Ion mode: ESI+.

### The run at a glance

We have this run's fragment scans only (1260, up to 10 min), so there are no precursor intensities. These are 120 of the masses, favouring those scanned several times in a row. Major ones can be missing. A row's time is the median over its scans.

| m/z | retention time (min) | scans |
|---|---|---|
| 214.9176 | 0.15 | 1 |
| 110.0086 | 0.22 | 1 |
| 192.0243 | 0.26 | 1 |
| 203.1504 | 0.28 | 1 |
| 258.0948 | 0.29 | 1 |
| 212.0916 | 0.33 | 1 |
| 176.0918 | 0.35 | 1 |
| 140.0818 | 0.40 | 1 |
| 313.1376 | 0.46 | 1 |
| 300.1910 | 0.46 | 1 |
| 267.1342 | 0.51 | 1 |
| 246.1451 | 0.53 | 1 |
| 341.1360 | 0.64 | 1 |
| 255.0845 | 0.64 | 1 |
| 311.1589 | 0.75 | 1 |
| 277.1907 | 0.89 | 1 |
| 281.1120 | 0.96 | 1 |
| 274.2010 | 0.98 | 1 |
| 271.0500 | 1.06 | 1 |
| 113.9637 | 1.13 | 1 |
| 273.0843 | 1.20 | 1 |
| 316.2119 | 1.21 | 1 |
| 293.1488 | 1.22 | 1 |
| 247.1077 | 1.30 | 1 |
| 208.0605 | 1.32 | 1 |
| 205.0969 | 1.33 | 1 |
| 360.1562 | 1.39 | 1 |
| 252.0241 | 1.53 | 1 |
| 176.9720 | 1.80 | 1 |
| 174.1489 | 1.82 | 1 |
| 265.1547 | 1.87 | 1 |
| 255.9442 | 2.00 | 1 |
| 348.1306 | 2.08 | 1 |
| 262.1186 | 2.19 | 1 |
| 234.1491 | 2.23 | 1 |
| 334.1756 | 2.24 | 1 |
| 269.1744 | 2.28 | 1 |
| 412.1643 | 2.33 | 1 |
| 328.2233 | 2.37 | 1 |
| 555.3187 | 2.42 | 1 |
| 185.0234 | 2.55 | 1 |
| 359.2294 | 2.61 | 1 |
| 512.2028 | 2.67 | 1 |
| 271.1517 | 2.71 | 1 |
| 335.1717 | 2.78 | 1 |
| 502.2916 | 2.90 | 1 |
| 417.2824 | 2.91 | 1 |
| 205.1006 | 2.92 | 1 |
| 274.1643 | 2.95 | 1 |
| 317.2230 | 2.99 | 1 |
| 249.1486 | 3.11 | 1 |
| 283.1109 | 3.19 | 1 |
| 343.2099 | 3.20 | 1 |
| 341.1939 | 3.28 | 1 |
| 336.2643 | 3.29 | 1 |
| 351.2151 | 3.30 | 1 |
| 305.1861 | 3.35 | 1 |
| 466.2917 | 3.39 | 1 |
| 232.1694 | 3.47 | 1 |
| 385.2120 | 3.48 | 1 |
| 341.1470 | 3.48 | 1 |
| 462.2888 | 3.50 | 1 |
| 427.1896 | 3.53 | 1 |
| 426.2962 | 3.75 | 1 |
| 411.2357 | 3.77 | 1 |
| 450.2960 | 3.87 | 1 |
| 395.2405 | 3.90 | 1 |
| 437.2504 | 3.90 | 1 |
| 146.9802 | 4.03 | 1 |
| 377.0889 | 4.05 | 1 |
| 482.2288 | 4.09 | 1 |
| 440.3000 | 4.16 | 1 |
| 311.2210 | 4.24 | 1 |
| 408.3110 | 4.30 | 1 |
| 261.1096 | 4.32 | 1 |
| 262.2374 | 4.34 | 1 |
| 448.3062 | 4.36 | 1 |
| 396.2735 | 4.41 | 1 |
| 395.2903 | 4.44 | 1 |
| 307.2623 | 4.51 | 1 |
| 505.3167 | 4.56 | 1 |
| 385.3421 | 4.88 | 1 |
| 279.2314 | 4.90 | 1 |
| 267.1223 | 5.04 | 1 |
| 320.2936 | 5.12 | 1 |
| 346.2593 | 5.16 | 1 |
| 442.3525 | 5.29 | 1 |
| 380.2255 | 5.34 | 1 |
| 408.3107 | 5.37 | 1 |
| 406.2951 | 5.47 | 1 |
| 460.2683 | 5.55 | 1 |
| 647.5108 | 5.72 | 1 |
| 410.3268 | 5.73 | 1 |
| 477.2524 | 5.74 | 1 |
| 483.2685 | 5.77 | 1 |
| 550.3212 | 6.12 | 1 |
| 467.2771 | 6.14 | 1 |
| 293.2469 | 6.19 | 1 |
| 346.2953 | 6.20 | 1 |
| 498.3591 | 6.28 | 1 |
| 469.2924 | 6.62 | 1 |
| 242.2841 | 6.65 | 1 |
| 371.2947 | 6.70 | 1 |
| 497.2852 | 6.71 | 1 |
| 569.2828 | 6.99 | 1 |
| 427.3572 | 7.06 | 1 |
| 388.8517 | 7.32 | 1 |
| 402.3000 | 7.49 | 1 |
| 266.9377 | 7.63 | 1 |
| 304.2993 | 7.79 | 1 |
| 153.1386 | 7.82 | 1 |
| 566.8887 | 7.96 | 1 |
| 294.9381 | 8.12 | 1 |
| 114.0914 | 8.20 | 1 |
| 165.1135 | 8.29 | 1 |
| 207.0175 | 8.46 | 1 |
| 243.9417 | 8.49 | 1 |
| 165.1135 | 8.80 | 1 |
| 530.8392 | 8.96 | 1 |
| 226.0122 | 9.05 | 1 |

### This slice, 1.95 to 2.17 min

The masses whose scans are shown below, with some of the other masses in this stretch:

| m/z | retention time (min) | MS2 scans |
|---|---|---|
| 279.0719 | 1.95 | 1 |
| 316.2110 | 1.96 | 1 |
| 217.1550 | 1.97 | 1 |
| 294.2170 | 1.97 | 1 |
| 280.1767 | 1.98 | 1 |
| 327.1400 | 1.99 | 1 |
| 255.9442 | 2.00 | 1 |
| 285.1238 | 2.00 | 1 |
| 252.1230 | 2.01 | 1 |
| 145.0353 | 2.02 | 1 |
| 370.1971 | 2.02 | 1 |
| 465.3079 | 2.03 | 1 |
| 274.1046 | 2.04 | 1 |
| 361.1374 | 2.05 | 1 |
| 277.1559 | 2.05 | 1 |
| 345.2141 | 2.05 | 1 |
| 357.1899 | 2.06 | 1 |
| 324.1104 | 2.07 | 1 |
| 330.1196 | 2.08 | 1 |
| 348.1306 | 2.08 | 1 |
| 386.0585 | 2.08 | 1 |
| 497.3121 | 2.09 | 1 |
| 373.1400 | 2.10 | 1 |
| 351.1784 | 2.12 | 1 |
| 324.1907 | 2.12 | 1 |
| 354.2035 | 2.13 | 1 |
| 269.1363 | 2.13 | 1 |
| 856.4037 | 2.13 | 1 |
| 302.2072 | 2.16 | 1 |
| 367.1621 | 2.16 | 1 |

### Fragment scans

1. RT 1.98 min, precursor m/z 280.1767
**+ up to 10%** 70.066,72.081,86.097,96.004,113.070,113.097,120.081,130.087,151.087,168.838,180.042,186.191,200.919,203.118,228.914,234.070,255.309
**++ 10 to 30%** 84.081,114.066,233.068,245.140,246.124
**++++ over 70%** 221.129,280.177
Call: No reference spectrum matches. Formula candidates: C13H22N5O2+ 0.12. Losses from the precursor: H2O + NH3 to 245.140. By mass alone: 151.087 C8H11N2O+, 130.087 C6H12NO2+, 114.066 C4H8N3O+, 86.097 C5H12N+, 84.081 C5H10N+, 72.081 C4H10N+, 70.066 C4H8N+.

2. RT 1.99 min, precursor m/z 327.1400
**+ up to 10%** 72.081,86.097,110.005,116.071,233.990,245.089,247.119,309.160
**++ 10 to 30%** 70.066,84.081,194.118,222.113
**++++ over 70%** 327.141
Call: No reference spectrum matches. No formula scored well. By mass alone: 116.071 C5H10NO2+, 86.097 C5H12N+, 84.081 C5H10N+, 72.081 C4H10N+, 70.066 C4H8N+.

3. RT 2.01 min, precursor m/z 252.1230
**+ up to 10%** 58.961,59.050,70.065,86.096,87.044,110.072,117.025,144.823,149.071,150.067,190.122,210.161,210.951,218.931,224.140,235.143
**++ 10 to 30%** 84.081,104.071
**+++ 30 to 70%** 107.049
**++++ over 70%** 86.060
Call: Ion C13H18NO4+, likely [M+H]+ of C13H17NO4; structure open. (p = 0.93).
Peak formulas, by exact mass:
  107.049 C7H7O+
  104.071 C4H10NO2+
  87.044 C4H7O2+
  86.096 C5H12N+
  86.060 C4H8NO+
  84.081 C5H10N+
  70.065 C4H8N+
  59.050 C3H7O+
Possible structures for C13H17NO4 [M+H]+ (probability):
  21% O=C(O)CCCNC(=O)CCc1ccc(O)cc1 (in silico)
  79% none of these

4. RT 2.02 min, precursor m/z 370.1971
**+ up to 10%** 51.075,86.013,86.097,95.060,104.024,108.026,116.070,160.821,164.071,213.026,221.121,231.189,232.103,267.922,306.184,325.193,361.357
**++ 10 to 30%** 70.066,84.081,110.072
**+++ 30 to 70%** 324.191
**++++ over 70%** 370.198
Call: Ion C17H28N3O6+, likely [M+H]+ of C17H27N3O6; structure open. (p = 0.82).
Peak formulas, by exact mass:
  370.198 C17H28N3O6+ precursor
  324.191 C16H26N3O4+ (loss of CH2O2)
  164.071 C9H10NO2+
  116.070 C5H10NO2+
  110.072 C5H8N3+
  95.060 C5H7N2+
  86.097 C5H12N+
  84.081 C5H10N+
  70.066 C4H8N+
Possible structures for C17H27N3O6 [M+H]+ (probability):
  9% O=C(O)CCCCCCCCC(O)C(=O)NC(Cc1cnc[nH]1)C(=O)O (in silico)
  5% O=C(O)CCCCCCCC(O)CC(=O)NC(Cc1cnc[nH]1)C(=O)O (in silico)
  86% none of these

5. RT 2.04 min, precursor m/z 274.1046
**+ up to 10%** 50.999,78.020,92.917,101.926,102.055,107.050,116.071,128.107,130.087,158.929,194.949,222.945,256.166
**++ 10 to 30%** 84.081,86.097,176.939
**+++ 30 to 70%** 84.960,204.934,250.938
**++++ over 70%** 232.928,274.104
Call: Appears at about the same time as scan 3, and the two masses fit one molecule, C13H17NO4, as [M+H]+ there and [M+Na]+ here. The ion is then C13H17NNaO4+.

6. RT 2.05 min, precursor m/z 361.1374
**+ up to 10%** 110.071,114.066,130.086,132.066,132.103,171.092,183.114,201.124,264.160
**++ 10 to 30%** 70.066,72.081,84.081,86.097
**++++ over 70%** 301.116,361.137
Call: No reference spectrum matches. Formula candidates: C16H22N2NaO6+ 0.16. Losses from the precursor: C2H4O2 to 301.116. By mass alone: 86.097 C5H12N+, 84.081 C5H10N+, 72.081 C4H10N+, 70.066 C4H8N+.

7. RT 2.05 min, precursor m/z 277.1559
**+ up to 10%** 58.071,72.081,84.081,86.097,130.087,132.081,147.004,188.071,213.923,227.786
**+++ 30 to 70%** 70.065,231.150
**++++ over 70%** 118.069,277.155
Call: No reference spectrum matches. No formula scored well. Losses from the precursor: CH2O2 to 231.150. By mass alone: 132.081 C9H10N+, 86.097 C5H12N+, 84.081 C5H10N+, 72.081 C4H10N+, 70.065 C4H8N+.

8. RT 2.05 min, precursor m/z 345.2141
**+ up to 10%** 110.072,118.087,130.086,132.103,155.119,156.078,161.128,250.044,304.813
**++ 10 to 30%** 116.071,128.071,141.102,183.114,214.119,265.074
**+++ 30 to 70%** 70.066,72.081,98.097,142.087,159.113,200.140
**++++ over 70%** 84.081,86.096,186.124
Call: Ion C15H29N4O5+, likely [M+H]+ of C15H28N4O5; structure open. A better scan would help confirm this. (p = 0.78).
Peak formulas, by exact mass:
  214.119 C9H16N3O3+
  200.140 C9H18N3O2+
  186.124 C8H16N3O2+
  183.114 C9H15N2O2+
  161.128 C7H17N2O2+
  159.113 C7H15N2O2+
  155.119 C8H15N2O+
  142.087 C7H12NO2+
  141.102 C7H13N2O+
  130.086 C6H12NO2+
  128.071 C6H10NO2+
  118.087 C5H12NO2+
  116.071 C5H10NO2+
  110.072 C5H8N3+
  98.097 C6H12N+
  86.096 C5H12N+
  84.081 C5H10N+
  72.081 C4H10N+
  70.066 C4H8N+
Possible structures for C15H28N4O5 [M+H]+ (probability):
  13% Val-Asn-Ile, CCC(C)C(NC(=O)C(CC(N)=O)NC(=O)C(N)C(C)C)C(=O)O
  3% Val-Asn-Leu, CC(C)CC(NC(=O)C(CC(N)=O)NC(=O)C(N)C(C)C)C(=O)O
  84% none of these

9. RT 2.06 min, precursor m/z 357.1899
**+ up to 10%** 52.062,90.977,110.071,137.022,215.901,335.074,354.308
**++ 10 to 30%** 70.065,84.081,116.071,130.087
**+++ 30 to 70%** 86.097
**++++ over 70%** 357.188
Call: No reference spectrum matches. No formula scored well. By mass alone: 130.087 C6H12NO2+, 116.071 C5H10NO2+, 110.071 C5H8N3+, 86.097 C5H12N+, 84.081 C5H10N+, 70.065 C4H8N+.

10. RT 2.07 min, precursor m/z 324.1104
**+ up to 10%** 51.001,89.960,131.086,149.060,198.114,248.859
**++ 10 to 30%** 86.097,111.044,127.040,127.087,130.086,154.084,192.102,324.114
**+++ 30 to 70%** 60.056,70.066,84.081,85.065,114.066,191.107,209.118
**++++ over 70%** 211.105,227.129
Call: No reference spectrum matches. No formula scored well. By mass alone: 131.086 C10H11+, 130.086 C6H12NO2+, 127.087 C6H11N2O+, 127.040 C6H7O3+, 114.066 C4H8N3O+, 86.097 C5H12N+, 85.065 C5H9O+, 84.081 C5H10N+, 70.066 C4H8N+.

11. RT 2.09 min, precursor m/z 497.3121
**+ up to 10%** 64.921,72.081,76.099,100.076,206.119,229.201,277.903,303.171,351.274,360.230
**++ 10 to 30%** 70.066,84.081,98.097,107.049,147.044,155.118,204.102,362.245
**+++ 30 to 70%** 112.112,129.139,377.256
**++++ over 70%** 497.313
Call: Ion C28H41N4O4+, likely [M+H]+ of C28H40N4O4; structure open. (p = 0.93).
Peak formulas, by exact mass:
  497.313 C28H41N4O4+ precursor
  377.256 C20H33N4O3+
  362.245 C20H32N3O3+
  360.230 C20H30N3O3+
  351.274 C19H35N4O2+
  303.171 C17H23N2O3+
  204.102 C12H14NO2+
  155.118 C8H15N2O+
  147.044 C9H7O2+
  129.139 C7H17N2+
  112.112 C7H14N+
  107.049 C7H7O+
  100.076 C5H10NO+
  98.097 C6H12N+
  84.081 C5H10N+
  72.081 C4H10N+
  70.066 C4H8N+
Possible structures for C28H40N4O4 [M+H]+ (probability):
  20% O=C1CC(c2ccc(O)cc2)NCCCNCCCCN(C(=O)CCc2ccc(O)cc2)CCCN1 (in silico)
  80% none of these

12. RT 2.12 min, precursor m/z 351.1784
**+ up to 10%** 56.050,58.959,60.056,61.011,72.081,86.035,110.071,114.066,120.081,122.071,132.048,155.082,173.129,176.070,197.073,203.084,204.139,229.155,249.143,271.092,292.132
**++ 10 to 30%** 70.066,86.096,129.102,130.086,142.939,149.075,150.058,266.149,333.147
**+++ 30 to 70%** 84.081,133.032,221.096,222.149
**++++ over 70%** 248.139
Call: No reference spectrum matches. No formula scored well. By mass alone: 173.129 C8H17N2O2+, 130.086 C6H12NO2+, 129.102 C6H13N2O+, 86.096 C5H12N+, 84.081 C5H10N+, 70.066 C4H8N+.

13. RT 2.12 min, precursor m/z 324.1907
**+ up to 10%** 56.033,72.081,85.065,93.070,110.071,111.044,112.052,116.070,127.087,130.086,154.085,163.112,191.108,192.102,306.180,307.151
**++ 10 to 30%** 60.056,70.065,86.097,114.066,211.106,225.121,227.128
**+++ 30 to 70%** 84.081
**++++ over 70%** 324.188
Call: Ion C14H27N3NaO4+, likely [M+Na]+ of C14H27N3O4; structure open. A better scan would help confirm this. (p = 0.87).
Peak formulas, by exact mass:
  324.188 C14H27N3NaO4+ precursor
  306.180 C14H25N3NaO3+ (loss of H2O)
  227.128 C12H19O4+ (loss of C2H8N3Na)
  225.121 C9H18N2NaO3+ (loss of C5H9NO)
  211.106 C8H16N2NaO3+
  192.102 C11H14NO2+
  191.108 C12H15O2+
  163.112 C11H15O+
  154.085 C6H13NNaO2+
  130.086 C6H12NO2+
  127.087 C6H11N2O+
  114.066 C4H8N3O+
  112.052 C4H6N3O+
  111.044 C6H7O2+
  110.071 C5H8N3+
  93.070 C7H9+
  86.097 C5H12N+
  85.065 C5H9O+
  84.081 C5H10N+
  72.081 C4H10N+
  70.065 C4H8N+
Possible structures for C14H27N3O4 [M+Na]+ (probability):
  7% Leu-Ala-Val, CC(C)CC(N)C(=O)NC(C)C(=O)NC(C(=O)O)C(C)C
  6% Ile-Ala-Val, CCC(C)C(N)C(=O)NC(C)C(=O)NC(C(=O)O)C(C)C
  5% Ala-Leu-Val, CC(C)CC(NC(=O)C(C)N)C(=O)NC(C(=O)O)C(C)C
  4% Ala-Ile-Val, CCC(C)C(NC(=O)C(C)N)C(=O)NC(C(=O)O)C(C)C
  78% none of these

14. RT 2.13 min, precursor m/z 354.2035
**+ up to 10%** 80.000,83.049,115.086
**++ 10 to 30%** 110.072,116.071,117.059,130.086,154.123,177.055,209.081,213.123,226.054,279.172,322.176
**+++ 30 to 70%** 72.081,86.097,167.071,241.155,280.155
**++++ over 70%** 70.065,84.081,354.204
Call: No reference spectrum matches. No formula scored well. Losses from the precursor: C2H5NO2 to 279.172. By mass alone: 154.123 C9H16NO+, 116.071 C5H10NO2+, 115.086 C5H11N2O+, 86.097 C5H12N+, 84.081 C5H10N+, 83.049 C5H7O+, 72.081 C4H10N+, 70.065 C4H8N+.

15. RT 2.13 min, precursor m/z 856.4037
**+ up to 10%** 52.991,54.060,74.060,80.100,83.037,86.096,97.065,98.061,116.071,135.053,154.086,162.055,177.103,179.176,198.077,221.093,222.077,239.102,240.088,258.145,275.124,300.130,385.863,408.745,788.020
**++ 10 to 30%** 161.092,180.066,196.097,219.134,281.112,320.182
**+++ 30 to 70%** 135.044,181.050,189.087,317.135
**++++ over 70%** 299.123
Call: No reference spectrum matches. No formula scored well. By mass alone: 161.092 C6H13N2O3+, 116.071 C5H10NO2+, 98.061 C5H8NO+, 74.060 C3H8NO+.

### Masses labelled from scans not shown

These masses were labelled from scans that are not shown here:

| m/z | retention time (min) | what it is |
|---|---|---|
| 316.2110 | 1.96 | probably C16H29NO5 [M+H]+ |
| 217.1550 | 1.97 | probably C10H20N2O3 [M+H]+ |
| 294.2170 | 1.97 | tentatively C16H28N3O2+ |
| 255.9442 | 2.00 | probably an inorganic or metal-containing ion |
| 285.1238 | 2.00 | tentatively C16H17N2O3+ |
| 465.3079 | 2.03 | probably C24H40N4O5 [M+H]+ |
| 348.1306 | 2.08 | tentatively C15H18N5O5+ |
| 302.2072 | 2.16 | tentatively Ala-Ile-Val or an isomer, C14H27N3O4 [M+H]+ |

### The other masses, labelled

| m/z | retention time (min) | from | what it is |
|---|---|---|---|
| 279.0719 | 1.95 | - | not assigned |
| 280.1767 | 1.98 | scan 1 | not assigned |
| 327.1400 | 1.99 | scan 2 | not assigned |
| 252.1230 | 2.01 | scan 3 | probably C13H17NO4 [M+H]+ |
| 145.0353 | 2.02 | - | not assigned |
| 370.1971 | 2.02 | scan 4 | probably C17H27N3O6 [M+H]+ |
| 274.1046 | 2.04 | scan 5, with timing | probably [M+Na]+ of the molecule that gives 252.1230 (C13H17NO4) |
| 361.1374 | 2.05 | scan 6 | not assigned |
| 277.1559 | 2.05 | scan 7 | not assigned |
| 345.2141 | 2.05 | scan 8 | probably C15H28N4O5 [M+H]+ |
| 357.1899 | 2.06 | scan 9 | not assigned |
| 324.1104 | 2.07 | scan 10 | not assigned |
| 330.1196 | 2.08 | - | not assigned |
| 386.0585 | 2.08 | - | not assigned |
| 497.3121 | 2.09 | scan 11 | probably C28H40N4O4 [M+H]+ |
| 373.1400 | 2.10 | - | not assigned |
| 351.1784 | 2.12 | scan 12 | not assigned |
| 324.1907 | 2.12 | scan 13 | probably C14H27N3O4 [M+Na]+ |
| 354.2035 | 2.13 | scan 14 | not assigned |
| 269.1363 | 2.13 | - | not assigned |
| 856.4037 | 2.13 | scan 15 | not assigned |
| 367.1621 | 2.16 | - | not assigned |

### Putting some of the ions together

- At 2.01 min, 2 masses probably come from one molecule, C13H17NO4: 252.1230 [M+H]+ and 274.1046 [M+Na]+.